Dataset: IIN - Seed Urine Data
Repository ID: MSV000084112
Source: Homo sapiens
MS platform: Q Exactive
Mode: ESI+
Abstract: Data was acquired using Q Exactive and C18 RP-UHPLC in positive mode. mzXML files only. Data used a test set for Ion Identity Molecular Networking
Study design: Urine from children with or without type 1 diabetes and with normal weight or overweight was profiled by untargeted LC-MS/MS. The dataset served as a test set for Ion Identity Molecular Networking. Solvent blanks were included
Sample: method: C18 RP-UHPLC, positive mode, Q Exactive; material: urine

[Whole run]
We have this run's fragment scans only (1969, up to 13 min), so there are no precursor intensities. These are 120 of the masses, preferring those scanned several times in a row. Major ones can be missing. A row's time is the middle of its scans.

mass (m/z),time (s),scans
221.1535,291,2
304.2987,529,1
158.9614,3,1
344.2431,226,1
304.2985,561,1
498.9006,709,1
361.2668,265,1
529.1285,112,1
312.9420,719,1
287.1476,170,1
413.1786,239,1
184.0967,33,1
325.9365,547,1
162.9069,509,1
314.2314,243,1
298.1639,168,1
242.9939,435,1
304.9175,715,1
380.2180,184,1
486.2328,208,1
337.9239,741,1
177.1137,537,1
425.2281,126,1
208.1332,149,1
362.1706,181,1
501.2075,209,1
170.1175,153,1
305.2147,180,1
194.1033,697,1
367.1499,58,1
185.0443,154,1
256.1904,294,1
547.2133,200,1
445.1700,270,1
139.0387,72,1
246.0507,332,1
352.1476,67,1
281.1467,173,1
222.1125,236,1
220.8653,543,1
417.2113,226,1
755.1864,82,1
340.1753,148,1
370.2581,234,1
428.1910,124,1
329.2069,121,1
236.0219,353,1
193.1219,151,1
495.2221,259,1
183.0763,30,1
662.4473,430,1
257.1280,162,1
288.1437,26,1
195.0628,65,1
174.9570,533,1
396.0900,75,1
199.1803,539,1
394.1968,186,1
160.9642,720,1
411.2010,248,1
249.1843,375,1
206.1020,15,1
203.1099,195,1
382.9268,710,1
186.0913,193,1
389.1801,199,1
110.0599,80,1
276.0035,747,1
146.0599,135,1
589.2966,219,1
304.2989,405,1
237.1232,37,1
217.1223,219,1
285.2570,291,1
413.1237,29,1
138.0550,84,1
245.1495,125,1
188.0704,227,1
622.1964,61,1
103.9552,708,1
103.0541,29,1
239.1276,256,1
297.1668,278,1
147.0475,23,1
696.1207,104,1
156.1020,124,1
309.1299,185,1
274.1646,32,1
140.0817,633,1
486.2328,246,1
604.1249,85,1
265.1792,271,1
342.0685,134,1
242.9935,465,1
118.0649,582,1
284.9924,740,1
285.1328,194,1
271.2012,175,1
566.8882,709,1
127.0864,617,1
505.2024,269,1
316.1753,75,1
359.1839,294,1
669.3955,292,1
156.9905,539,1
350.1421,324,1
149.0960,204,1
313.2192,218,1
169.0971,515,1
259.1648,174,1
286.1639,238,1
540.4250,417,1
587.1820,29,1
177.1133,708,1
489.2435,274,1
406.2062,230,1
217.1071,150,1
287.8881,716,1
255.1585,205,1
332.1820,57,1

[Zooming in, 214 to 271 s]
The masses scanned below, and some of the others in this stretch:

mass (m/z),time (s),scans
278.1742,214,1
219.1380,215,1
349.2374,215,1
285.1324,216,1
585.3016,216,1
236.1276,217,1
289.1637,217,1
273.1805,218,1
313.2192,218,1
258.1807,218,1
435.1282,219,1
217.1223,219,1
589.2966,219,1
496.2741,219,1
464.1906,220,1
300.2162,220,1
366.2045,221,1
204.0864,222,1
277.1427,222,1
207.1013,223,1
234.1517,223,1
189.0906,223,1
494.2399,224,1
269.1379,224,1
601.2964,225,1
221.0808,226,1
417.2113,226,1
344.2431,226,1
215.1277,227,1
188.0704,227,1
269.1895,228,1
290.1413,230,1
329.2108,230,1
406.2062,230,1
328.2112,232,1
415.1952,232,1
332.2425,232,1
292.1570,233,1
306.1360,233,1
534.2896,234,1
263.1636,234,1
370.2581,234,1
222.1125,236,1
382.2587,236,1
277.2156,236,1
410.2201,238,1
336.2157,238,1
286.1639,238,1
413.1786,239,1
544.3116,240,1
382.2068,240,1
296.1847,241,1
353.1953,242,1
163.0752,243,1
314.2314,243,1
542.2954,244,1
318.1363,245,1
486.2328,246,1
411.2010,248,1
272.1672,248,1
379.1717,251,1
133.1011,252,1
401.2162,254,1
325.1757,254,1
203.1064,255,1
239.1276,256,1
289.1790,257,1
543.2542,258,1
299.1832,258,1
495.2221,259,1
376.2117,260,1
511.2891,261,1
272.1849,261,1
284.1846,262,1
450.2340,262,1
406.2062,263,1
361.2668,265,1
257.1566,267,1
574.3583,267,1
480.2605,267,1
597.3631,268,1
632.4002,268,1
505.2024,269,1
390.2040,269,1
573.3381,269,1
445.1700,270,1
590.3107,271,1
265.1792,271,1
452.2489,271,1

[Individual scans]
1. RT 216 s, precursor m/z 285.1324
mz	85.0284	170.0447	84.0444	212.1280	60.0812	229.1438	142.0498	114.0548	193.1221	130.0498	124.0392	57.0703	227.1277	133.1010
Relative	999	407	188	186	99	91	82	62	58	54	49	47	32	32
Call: Ion C14H21O6+, likely [M+H]+ of C14H20O6; structure open. This scan alone may not settle the call.
Peak assignments: m/z 57.0703 C4H9+; m/z 85.0284 C4H5O2+; m/z 193.1221 C12H17O2+ (C2H4O4 lost); m/z 229.1438 C12H21O4+ (C2O2 lost)
Chance of each structure for C14H20O6 [M+H]+: Cc1c(CCCC(C)O)oc(CCC(=O)O)c1C(=O)O, p=0.19; not listed, p=0.81

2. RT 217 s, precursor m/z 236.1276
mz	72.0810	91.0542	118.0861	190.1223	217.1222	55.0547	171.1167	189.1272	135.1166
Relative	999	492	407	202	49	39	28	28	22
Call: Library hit: CC(C)C(NC(=O)Cc1ccccc1)C(=O)O; C13H17NO3; [M+H]+.
Peak assignments: m/z 55.0547 C4H7+; m/z 72.0810 C4H10N+ valine immonium; m/z 91.0542 C7H7+ benzyl/tropylium; m/z 118.0861 C5H12NO2+; m/z 190.1223 C12H16NO+ (CH2O2 lost)

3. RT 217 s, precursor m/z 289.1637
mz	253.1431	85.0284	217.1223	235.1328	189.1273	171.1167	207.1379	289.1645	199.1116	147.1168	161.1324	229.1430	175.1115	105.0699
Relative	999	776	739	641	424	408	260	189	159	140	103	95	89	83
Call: Best ion formula, uncertain: C14H25O6+.
Peak assignments: m/z 85.0284 C4H5O2+; m/z 105.0699 C8H9+; m/z 147.1168 C11H15+; m/z 161.1324 C12H17+; m/z 171.1167 C13H15+; m/z 175.1115 C12H15O+; m/z 189.1273 C13H17O+; m/z 199.1116 C14H15O+; m/z 207.1379 C13H19O2+; m/z 217.1223 C14H17O2+; m/z 229.1430 C12H21O4+ (C2H4O2 lost); m/z 235.1328 C14H19O3+ (3 H2O lost); m/z 253.1431 C14H21O4+ (2 H2O lost); m/z 289.1645 precursor

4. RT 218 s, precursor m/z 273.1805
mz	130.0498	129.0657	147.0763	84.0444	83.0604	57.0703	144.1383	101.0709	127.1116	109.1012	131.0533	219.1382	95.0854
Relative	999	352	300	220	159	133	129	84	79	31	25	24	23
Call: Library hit: CCCCCCCC(=O)NC(CCC(N)=O)C(=O)O; C13H24N2O4; [M+H]+.
Peak assignments: m/z 57.0703 C4H9+; m/z 83.0604 C4H7N2+; m/z 84.0444 C4H6NO+; m/z 101.0709 C4H9N2O+; m/z 109.1012 C8H13+; m/z 127.1116 C8H15O+; m/z 129.0657 C5H9N2O2+; m/z 130.0498 C5H8NO3+; m/z 144.1383 C8H18NO+; m/z 147.0763 C5H11N2O3+

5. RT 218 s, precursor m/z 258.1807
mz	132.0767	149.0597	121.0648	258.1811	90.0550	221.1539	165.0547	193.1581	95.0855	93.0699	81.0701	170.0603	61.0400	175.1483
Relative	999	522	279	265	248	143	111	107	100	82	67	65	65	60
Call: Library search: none. Tentative formulas, best first: C12H24N3O3+, score 0.11. Small ions: 95.0855 C7H11+, 93.0699 C7H9+, 90.0550 C3H8NO2+, 81.0701 C6H9+.

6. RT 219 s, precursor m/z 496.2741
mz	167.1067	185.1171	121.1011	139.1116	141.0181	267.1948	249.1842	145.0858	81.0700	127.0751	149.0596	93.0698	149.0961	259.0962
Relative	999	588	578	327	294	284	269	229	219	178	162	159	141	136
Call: Ion C22H42NO11+, likely [M+NH4]+ of C22H38O11; structure open.
Peak assignments: m/z 81.0700 C6H9+; m/z 93.0698 C7H9+; m/z 121.1011 C9H13+; m/z 127.0751 C7H11O2+; m/z 139.1116 C9H15O+; m/z 141.0181 C6H5O4+; m/z 145.0858 C7H13O3+; m/z 149.0596 C9H9O2+; m/z 149.0961 C10H13O+; m/z 167.1067 C10H15O2+; m/z 185.1171 C10H17O3+; m/z 249.1842 C16H25O2+; m/z 259.0962 C15H15O4+; m/z 267.1948 C16H27O3+

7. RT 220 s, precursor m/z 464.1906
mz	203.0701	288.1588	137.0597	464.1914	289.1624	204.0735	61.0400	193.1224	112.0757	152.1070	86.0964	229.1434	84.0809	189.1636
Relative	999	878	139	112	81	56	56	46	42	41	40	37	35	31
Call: Ion C23H30NO9+, likely [M+H]+ of C23H29NO9; structure open.
Peak assignments: m/z 86.0964 C5H12N+; m/z 112.0757 C6H10NO+; m/z 137.0597 C8H9O2+; m/z 152.1070 C9H14NO+; m/z 193.1224 C12H17O2+; m/z 203.0701 C12H11O3+; m/z 288.1588 C17H22NO3+; m/z 464.1914 precursor
Chance of each structure for C23H29NO9 [M+H]+: COc1cc(C=CC=CC(=O)N2CCCCC2)ccc1OC1OC(C(=O)O)C(O)C(O)C1O (in silico), p=0.21; COc1ccc(C=CC=CC(=O)N2CCCCC2)cc1OC1OC(C(=O)O)C(O)C(O)C1O (in silico), p=0.03; not listed, p=0.76

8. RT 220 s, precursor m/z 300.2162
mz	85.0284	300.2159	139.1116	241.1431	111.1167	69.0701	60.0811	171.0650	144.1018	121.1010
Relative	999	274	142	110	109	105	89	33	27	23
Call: Fragments are those of a acylcarnitine. Mass fits CAR 9:1, C16H29NO4, as [M+H]+.
Peak assignments: m/z 60.0811 C3H10N+; m/z 69.0701 C5H9+; m/z 85.0284 C4H5O2+; m/z 111.1167 C8H15+; m/z 139.1116 C9H15O+; m/z 241.1431 C13H21O4+ (C3H9N lost); m/z 300.2159 precursor

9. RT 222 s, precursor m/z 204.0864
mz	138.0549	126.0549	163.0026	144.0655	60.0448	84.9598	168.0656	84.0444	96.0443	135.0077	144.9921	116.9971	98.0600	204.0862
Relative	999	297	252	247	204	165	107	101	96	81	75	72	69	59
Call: Ion formula C8H14NO5+; adduct and structure open. Class: Organooxygen compounds.
Peak assignments: m/z 60.0448 C2H6NO+; m/z 84.0444 C4H6NO+; m/z 96.0443 C5H6NO+; m/z 98.0600 C5H8NO+; m/z 126.0549 C6H8NO2+ (C2H6O3 lost); m/z 138.0549 C7H8NO2+; m/z 144.0655 C6H10NO3+ (C2H4O2 lost); m/z 168.0656 C8H10NO3+ (2 H2O lost); m/z 204.0862 precursor

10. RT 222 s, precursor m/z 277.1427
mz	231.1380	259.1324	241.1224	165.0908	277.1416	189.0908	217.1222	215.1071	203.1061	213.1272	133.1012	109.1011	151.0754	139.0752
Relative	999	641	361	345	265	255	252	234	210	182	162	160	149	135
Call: Ion formula C16H21O4+; adduct and structure open.
Peak assignments: m/z 109.1011 C8H13+; m/z 133.1012 C10H13+; m/z 139.0752 C8H11O2+; m/z 151.0754 C9H11O2+; m/z 165.0908 C10H13O2+; m/z 189.0908 C12H13O2+ (C4H8O2 lost); m/z 203.1061 C13H15O2+ (C3H6O2 lost); m/z 213.1272 C15H17O+ (CH2O2 + H2O lost); m/z 215.1071 C14H15O2+ (C2H6O2 lost); m/z 217.1222 C14H17O2+ (C2H4O2 lost); m/z 231.1380 C15H19O2+ (CH2O2 lost); m/z 241.1224 C16H17O2+ (2 H2O lost); m/z 259.1324 C16H19O3+ (H2O lost); m/z 277.1416 precursor
Chance of each structure: CC1=C(C)C(=O)C(CCC2(C)CCC(=O)O2)=C(C)C1=O as [M+H]+, p=0.11; CC(=CCC1=C(C)C(=O)C(C)=C(C)C1=O)CCC(=O)O as [M+H]+, p=0.07; Tocopheronic acid, CC1=C(C)C(=O)C(CCC(C)(O)CCC(=O)O)=C(C)C1=O as [M+H-H2O]+, p=0.06; not listed, p=0.76

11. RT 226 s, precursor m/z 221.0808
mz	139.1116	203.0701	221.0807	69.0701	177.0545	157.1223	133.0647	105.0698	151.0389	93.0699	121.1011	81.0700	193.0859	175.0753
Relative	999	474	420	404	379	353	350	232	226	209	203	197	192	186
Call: Ion formula C12H13O4+; adduct and structure open.
Peak assignments: m/z 69.0701 C5H9+; m/z 81.0700 C6H9+; m/z 93.0699 C7H9+; m/z 105.0698 C8H9+; m/z 121.1011 C9H13+ (C3O4 lost); m/z 133.0647 C9H9O+ (C3H4O3 lost); m/z 151.0389 C8H7O3+ (C4H6O lost); m/z 175.0753 C11H11O2+ (CH2O2 lost); m/z 177.0545 C10H9O3+ (C2H4O lost); m/z 193.0859 C11H13O3+ (CO lost); m/z 203.0701 C12H11O3+ (H2O lost); m/z 221.0807 precursor

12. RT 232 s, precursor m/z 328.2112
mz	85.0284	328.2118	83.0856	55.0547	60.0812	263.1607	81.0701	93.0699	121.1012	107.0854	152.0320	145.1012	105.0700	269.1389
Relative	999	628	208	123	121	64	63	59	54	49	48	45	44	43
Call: acylcarnitine; CAR 10:2;O; C17H29NO5; [M+H]+.
Peak assignments: m/z 55.0547 C4H7+; m/z 60.0812 C3H10N+; m/z 81.0701 C6H9+; m/z 83.0856 C6H11+; m/z 85.0284 C4H5O2+; m/z 93.0699 C7H9+; m/z 105.0700 C8H9+; m/z 107.0854 C8H11+; m/z 121.1012 C9H13+; m/z 145.1012 C11H13+; m/z 269.1389 C14H21O5+ (C3H9N lost); m/z 328.2118 precursor

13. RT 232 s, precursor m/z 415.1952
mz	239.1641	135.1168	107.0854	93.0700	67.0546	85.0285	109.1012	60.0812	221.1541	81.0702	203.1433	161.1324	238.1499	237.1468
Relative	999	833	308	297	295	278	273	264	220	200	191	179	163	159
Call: Ion formula C20H31O9+; adduct and structure open.
Peak assignments: m/z 67.0546 C5H7+; m/z 81.0702 C6H9+; m/z 85.0285 C4H5O2+; m/z 93.0700 C7H9+; m/z 107.0854 C8H11+; m/z 109.1012 C8H13+; m/z 135.1168 C10H15+; m/z 161.1324 C12H17+; m/z 203.1433 C14H19O+; m/z 221.1541 C14H21O2+; m/z 239.1641 C14H23O3+

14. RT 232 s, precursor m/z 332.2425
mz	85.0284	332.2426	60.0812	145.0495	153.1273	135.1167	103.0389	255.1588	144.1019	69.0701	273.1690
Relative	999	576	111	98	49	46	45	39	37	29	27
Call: Lipid: CAR 10:0;O (C17H33NO5, [M+H]+). The places of the oxygens and of any double bond are not determined.
Peak assignments: m/z 60.0812 C3H10N+; m/z 85.0284 C4H5O2+; m/z 103.0389 C4H7O3+; m/z 135.1167 C10H15+; m/z 145.0495 C6H9O4+; m/z 153.1273 C10H17O+; m/z 332.2426 precursor

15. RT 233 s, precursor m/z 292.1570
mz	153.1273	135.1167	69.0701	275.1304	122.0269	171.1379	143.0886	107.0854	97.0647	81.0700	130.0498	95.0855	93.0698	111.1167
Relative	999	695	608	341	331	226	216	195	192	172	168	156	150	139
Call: Ion C13H26NO4S+, likely [M+H]+ of C13H25NO4S; structure open. Class: Carboxylic acids and derivatives.
Peak assignments: m/z 69.0701 C5H9+; m/z 81.0700 C6H9+; m/z 93.0698 C7H9+; m/z 95.0855 C7H11+; m/z 97.0647 C6H9O+; m/z 107.0854 C8H11+; m/z 111.1167 C8H15+; m/z 122.0269 C3H8NO2S+; m/z 130.0498 C5H8NO3+; m/z 135.1167 C10H15+; m/z 143.0886 C8H15S+; m/z 153.1273 C10H17O+; m/z 171.1379 C10H19O2+; m/z 275.1304 C13H23O4S+ (NH3 lost)
Chance of each structure for C13H25NO4S [M+H]+: CCCCCCCC(CC(=O)O)SCC(N)C(=O)O (in silico), p=0.17; not listed, p=0.83

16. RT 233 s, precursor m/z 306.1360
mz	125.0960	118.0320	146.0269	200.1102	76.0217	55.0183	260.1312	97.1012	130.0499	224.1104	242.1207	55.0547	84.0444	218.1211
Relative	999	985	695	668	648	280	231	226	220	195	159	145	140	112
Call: Ion C13H24NO5S+, likely [M+H]+ of C13H23NO5S; structure open. Class: Carboxylic acids and derivatives.
Peak assignments: m/z 55.0183 C3H3O+; m/z 55.0547 C4H7+; m/z 76.0217 C2H6NS+; m/z 84.0444 C4H6NO+; m/z 97.1012 C7H13+; m/z 118.0320 C4H8NOS+; m/z 125.0960 C8H13O+; m/z 130.0499 C5H8NO3+; m/z 146.0269 C5H8NO2S+; m/z 200.1102 C10H18NOS+; m/z 218.1211 C10H20NO2S+ (C3H4O3 lost); m/z 224.1104 C12H18NOS+; m/z 242.1207 C12H20NO2S+ (CH2O2 + H2O lost); m/z 260.1312 C12H22NO3S+ (CH2O2 lost)

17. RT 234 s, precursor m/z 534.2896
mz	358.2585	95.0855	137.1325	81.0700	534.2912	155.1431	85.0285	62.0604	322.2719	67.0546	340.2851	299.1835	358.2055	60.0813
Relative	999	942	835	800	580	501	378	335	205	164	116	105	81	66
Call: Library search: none. Tentative formulas, best first: C25H44NO11+, score 0.84. Under C25H44NO11+: fragment formulas: 358.2585 C19H36NO5+, 358.2055 C14H32NO9+, 340.2851 C20H38NO3+, 155.1431 C10H19O+, 137.1325 C10H17+, 95.0855 C7H11+, 85.0285 C4H5O2+, 81.0700 C6H9+, 67.0546 C5H7+. Precursor loses C6H8O6 to 358.2585.

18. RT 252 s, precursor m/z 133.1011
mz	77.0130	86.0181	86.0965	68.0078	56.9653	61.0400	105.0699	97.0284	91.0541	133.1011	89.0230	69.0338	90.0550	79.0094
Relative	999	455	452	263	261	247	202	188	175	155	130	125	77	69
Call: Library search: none. No confident formula. Precursor loses C2H4 to 105.0699, C3H6 to 91.0541. Small ions: 105.0699 C8H9+, 91.0541 C7H7+. Commonly read as 91.0541 (benzyl or tropylium), though other structures fit.

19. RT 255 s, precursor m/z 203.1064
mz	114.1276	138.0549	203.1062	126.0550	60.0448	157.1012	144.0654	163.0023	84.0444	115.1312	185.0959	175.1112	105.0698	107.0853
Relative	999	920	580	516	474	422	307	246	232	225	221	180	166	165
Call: Ion formula C13H15O2+; adduct and structure open. Some main peaks are unassigned, so the spectrum may be mixed.

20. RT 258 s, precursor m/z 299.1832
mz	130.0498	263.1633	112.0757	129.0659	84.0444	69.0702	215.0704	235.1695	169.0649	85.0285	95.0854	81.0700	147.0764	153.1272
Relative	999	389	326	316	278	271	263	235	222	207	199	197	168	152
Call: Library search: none. No confident formula. Precursor loses 2 H2O to 263.1633. Small ions: 112.0757 C6H10NO+, 95.0854 C7H11+, 85.0285 C4H5O2+, 84.0444 C4H6NO+, 81.0700 C6H9+, 69.0702 C5H9+. Commonly read as 84.0444 (glutamate or glutamine fragment), though other structures fit.

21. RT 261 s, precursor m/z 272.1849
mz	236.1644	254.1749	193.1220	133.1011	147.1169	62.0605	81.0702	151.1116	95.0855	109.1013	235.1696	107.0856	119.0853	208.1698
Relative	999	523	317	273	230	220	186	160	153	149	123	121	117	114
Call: A weak lead: NAE 12:2;O2, C14H25NO4, [M+H]+.
Peak assignments: m/z 62.0605 C2H8NO+; m/z 81.0702 C6H9+; m/z 95.0855 C7H11+; m/z 107.0856 C8H11+; m/z 109.1013 C8H13+; m/z 119.0853 C9H11+; m/z 133.1011 C10H13+; m/z 147.1169 C11H15+; m/z 151.1116 C10H15O+; m/z 193.1220 C12H17O2+; m/z 208.1698 C13H22NO+ (CH2O2 + H2O lost); m/z 236.1644 C14H22NO2+ (2 H2O lost); m/z 254.1749 C14H24NO3+ (H2O lost)

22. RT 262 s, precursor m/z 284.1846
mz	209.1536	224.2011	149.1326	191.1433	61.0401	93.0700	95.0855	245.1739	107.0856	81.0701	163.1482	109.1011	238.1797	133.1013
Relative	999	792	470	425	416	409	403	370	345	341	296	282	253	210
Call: Best ion formula, uncertain: C15H26NO4+. Another ion of the same compound would help confirm this.
Peak assignments: m/z 81.0701 C6H9+; m/z 93.0700 C7H9+; m/z 95.0855 C7H11+; m/z 107.0856 C8H11+; m/z 109.1011 C8H13+; m/z 133.1013 C10H13+; m/z 149.1326 C11H17+; m/z 163.1482 C12H19+; m/z 191.1433 C13H19O+ (C2H7NO3 lost); m/z 209.1536 C13H21O2+ (C2H5NO2 lost); m/z 238.1797 C14H24NO2+ (CH2O2 lost); m/z 245.1739 C13H25O4+ (C2HN lost)

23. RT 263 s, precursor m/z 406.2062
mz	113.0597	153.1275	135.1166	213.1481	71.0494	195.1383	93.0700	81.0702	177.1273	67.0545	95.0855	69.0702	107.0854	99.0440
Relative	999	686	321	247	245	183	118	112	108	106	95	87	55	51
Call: Best ion formula, uncertain: C18H32NO9+.
Peak assignments: m/z 67.0545 C5H7+; m/z 69.0702 C5H9+; m/z 71.0494 C4H7O+; m/z 81.0702 C6H9+; m/z 93.0700 C7H9+; m/z 95.0855 C7H11+; m/z 99.0440 C5H7O2+; m/z 107.0854 C8H11+; m/z 113.0597 C6H9O2+; m/z 135.1166 C10H15+; m/z 153.1275 C10H17O+; m/z 177.1273 C12H17O+; m/z 195.1383 C12H19O2+; m/z 213.1481 C12H21O3+

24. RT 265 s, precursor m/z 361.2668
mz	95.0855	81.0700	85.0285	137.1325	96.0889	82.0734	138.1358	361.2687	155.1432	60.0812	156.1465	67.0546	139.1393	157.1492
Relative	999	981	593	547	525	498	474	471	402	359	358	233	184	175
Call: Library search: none. No confident formula. Small ions: 155.1432 C10H19O+, 137.1325 C10H17+, 95.0855 C7H11+, 85.0285 C4H5O2+, 81.0700 C6H9+, 67.0546 C5H7+, 60.0812 C3H10N+. Commonly read as 85.0285 (the acylcarnitine marker), though other structures fit.

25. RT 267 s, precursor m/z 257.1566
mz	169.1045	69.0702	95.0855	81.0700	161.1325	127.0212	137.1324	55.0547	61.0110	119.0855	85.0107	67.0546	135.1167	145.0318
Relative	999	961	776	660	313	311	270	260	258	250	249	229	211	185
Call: Best ion formula, uncertain: C14H25O2S+.
Peak assignments: m/z 55.0547 C4H7+; m/z 61.0110 C2H5S+; m/z 67.0546 C5H7+; m/z 69.0702 C5H9+; m/z 81.0700 C6H9+; m/z 85.0107 C4H5S+; m/z 95.0855 C7H11+; m/z 119.0855 C9H11+; m/z 127.0212 C6H7OS+; m/z 135.1167 C10H15+; m/z 137.1324 C10H17+; m/z 145.0318 C6H9O2S+; m/z 161.1325 C12H17+; m/z 169.1045 C10H17S+ (C4H8O2 lost)

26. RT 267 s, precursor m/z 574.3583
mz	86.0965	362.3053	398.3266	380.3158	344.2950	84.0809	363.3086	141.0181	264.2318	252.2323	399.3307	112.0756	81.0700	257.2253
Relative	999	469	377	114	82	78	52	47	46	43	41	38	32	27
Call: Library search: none. Tentative formulas, best first: C29H52NO10+, score 0.77. Under C29H52NO10+: assigned ions: 398.3266 C23H44NO4+, 380.3158 C23H42NO3+, 362.3053 C23H40NO2+, 344.2950 C23H38NO+, 264.2318 C17H30NO+, 252.2323 C16H30NO+, 141.0181 C6H5O4+. Precursor loses C6H8O6 to 398.3266.

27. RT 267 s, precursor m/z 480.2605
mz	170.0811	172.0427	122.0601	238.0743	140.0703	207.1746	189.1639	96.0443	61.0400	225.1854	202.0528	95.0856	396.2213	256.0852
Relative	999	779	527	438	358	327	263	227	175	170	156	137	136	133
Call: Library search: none. Tentative formulas, best first: C22H42NO8S+, score 0.14. Small ions: 170.0811 C8H12NO3+, 122.0601 C7H8NO+, 96.0443 C5H6NO+, 95.0856 C7H11+.

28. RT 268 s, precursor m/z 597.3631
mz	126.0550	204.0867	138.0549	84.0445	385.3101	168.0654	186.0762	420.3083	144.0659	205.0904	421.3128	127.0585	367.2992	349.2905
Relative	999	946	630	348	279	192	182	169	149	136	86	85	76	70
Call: Ion formula C32H53O10+; adduct and structure open. This scan alone may not settle the call. Some main peaks are unassigned, so the spectrum may be mixed.

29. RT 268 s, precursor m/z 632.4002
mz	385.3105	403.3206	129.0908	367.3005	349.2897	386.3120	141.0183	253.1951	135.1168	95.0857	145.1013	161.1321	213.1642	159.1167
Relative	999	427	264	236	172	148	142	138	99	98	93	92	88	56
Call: Ion C32H58NO11+, likely [M+NH4]+ of C32H54O11; structure open.

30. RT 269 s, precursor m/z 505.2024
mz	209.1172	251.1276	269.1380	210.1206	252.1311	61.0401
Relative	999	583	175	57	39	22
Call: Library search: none. Tentative formulas, best first: C21H33N2O12+, score 0.70. Under C21H33N2O12+: assigned ions: 269.1380 C14H21O5+, 251.1276 C14H19O4+, 209.1172 C12H17O3+.

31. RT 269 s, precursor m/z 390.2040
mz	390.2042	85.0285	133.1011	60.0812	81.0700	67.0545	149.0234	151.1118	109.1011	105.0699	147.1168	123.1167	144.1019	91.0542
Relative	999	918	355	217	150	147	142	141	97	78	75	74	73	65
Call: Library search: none. Tentative formulas, best first: C18H33NO6P+, score 0.13; C25H28NO3+, score 0.11. Small ions: 151.1118 C10H15O+, 147.1168 C11H15+, 144.1019 C7H14NO2+, 133.1011 C10H13+, 123.1167 C9H15+, 109.1011 C8H13+, 105.0699 C8H9+, 91.0542 C7H7+, 85.0285 C4H5O2+, 81.0700 C6H9+, 67.0545 C5H7+, 60.0812 C3H10N+. Commonly read as 85.0285 (the acylcarnitine marker), though other structures fit.

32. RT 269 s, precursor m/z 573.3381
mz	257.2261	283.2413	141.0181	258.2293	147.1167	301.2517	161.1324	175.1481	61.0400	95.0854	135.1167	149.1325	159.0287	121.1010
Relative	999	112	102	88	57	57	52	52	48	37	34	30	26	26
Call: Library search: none. Tentative formulas, best first: C28H49N2O10+, score 0.36. Small ions: 161.1324 C12H17+, 147.1167 C11H15+.

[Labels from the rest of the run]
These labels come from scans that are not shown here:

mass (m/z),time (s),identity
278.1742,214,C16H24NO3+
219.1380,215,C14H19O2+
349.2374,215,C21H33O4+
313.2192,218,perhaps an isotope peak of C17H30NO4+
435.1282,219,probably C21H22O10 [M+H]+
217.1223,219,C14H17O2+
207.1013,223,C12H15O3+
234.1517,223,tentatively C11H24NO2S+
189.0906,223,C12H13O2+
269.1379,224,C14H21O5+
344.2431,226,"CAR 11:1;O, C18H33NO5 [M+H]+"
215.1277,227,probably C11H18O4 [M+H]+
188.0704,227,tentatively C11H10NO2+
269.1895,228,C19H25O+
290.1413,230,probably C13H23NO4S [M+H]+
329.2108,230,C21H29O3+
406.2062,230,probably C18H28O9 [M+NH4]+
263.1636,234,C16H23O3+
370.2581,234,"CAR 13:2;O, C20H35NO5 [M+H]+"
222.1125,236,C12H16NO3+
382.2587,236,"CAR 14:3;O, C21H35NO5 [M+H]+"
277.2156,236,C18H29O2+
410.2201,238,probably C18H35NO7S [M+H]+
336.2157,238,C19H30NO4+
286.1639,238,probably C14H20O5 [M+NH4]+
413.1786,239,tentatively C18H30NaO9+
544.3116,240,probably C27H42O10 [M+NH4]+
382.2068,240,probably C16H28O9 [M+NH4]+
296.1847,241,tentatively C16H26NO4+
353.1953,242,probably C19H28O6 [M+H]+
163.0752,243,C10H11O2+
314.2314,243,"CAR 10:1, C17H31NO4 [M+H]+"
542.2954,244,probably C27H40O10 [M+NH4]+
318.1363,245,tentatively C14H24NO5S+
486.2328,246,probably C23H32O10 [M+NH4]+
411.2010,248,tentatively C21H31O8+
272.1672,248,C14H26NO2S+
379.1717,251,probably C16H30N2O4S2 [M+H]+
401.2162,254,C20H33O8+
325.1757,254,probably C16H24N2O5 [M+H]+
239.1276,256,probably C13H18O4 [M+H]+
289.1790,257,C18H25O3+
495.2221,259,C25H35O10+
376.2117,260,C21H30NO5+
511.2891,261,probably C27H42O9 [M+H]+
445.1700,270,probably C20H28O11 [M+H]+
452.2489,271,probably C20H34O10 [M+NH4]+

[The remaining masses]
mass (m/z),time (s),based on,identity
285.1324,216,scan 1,probably C14H20O6 [M+H]+
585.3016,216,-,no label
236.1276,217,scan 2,"putatively CC(C)C(NC(=O)Cc1ccccc1)C(=O)O, C13H17NO3 [M+H]+"
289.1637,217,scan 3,tentatively C14H25O6+
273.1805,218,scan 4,"putatively CCCCCCCC(=O)NC(CCC(N)=O)C(=O)O, C13H24N2O4 [M+H]+"
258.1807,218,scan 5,no label
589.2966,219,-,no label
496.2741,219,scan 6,probably C22H38O11 [M+NH4]+
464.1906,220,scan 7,probably C23H29NO9 [M+H]+
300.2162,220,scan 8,"CAR 9:1, C16H29NO4 [M+H]+"
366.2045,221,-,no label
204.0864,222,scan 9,C8H14NO5+
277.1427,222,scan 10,C16H21O4+
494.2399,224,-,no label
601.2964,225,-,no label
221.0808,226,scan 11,C12H13O4+
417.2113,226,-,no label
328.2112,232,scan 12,"CAR 10:2;O, C17H29NO5 [M+H]+"
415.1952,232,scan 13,C20H31O9+
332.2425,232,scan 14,"CAR 10:0;O, C17H33NO5 [M+H]+"
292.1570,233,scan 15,probably C13H25NO4S [M+H]+
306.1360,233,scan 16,probably C13H23NO5S [M+H]+
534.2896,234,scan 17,no label
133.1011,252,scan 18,no label
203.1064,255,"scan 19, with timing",probably [M+H-2H2O]+ of the molecule that gives 239.1276 (C13H18O4)
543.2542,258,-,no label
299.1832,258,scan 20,no label
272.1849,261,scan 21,"tentatively NAE 12:2;O2, C14H25NO4 [M+H]+"
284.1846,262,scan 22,tentatively C15H26NO4+
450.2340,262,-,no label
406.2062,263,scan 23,tentatively C18H32NO9+
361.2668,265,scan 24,no label
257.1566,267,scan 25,tentatively C14H25O2S+
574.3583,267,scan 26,no label
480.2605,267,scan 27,no label
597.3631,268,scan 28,probably C32H53O10+ (the spectrum may be mixed)
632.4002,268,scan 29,probably C32H54O11 [M+NH4]+
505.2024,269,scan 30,no label
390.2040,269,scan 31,no label
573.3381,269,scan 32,no label
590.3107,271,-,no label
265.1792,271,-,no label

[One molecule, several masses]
- At 256 s, 2 masses probably come from one molecule, C13H18O4: 239.1276 [M+H]+ and 203.1064 [M+H-2H2O]+.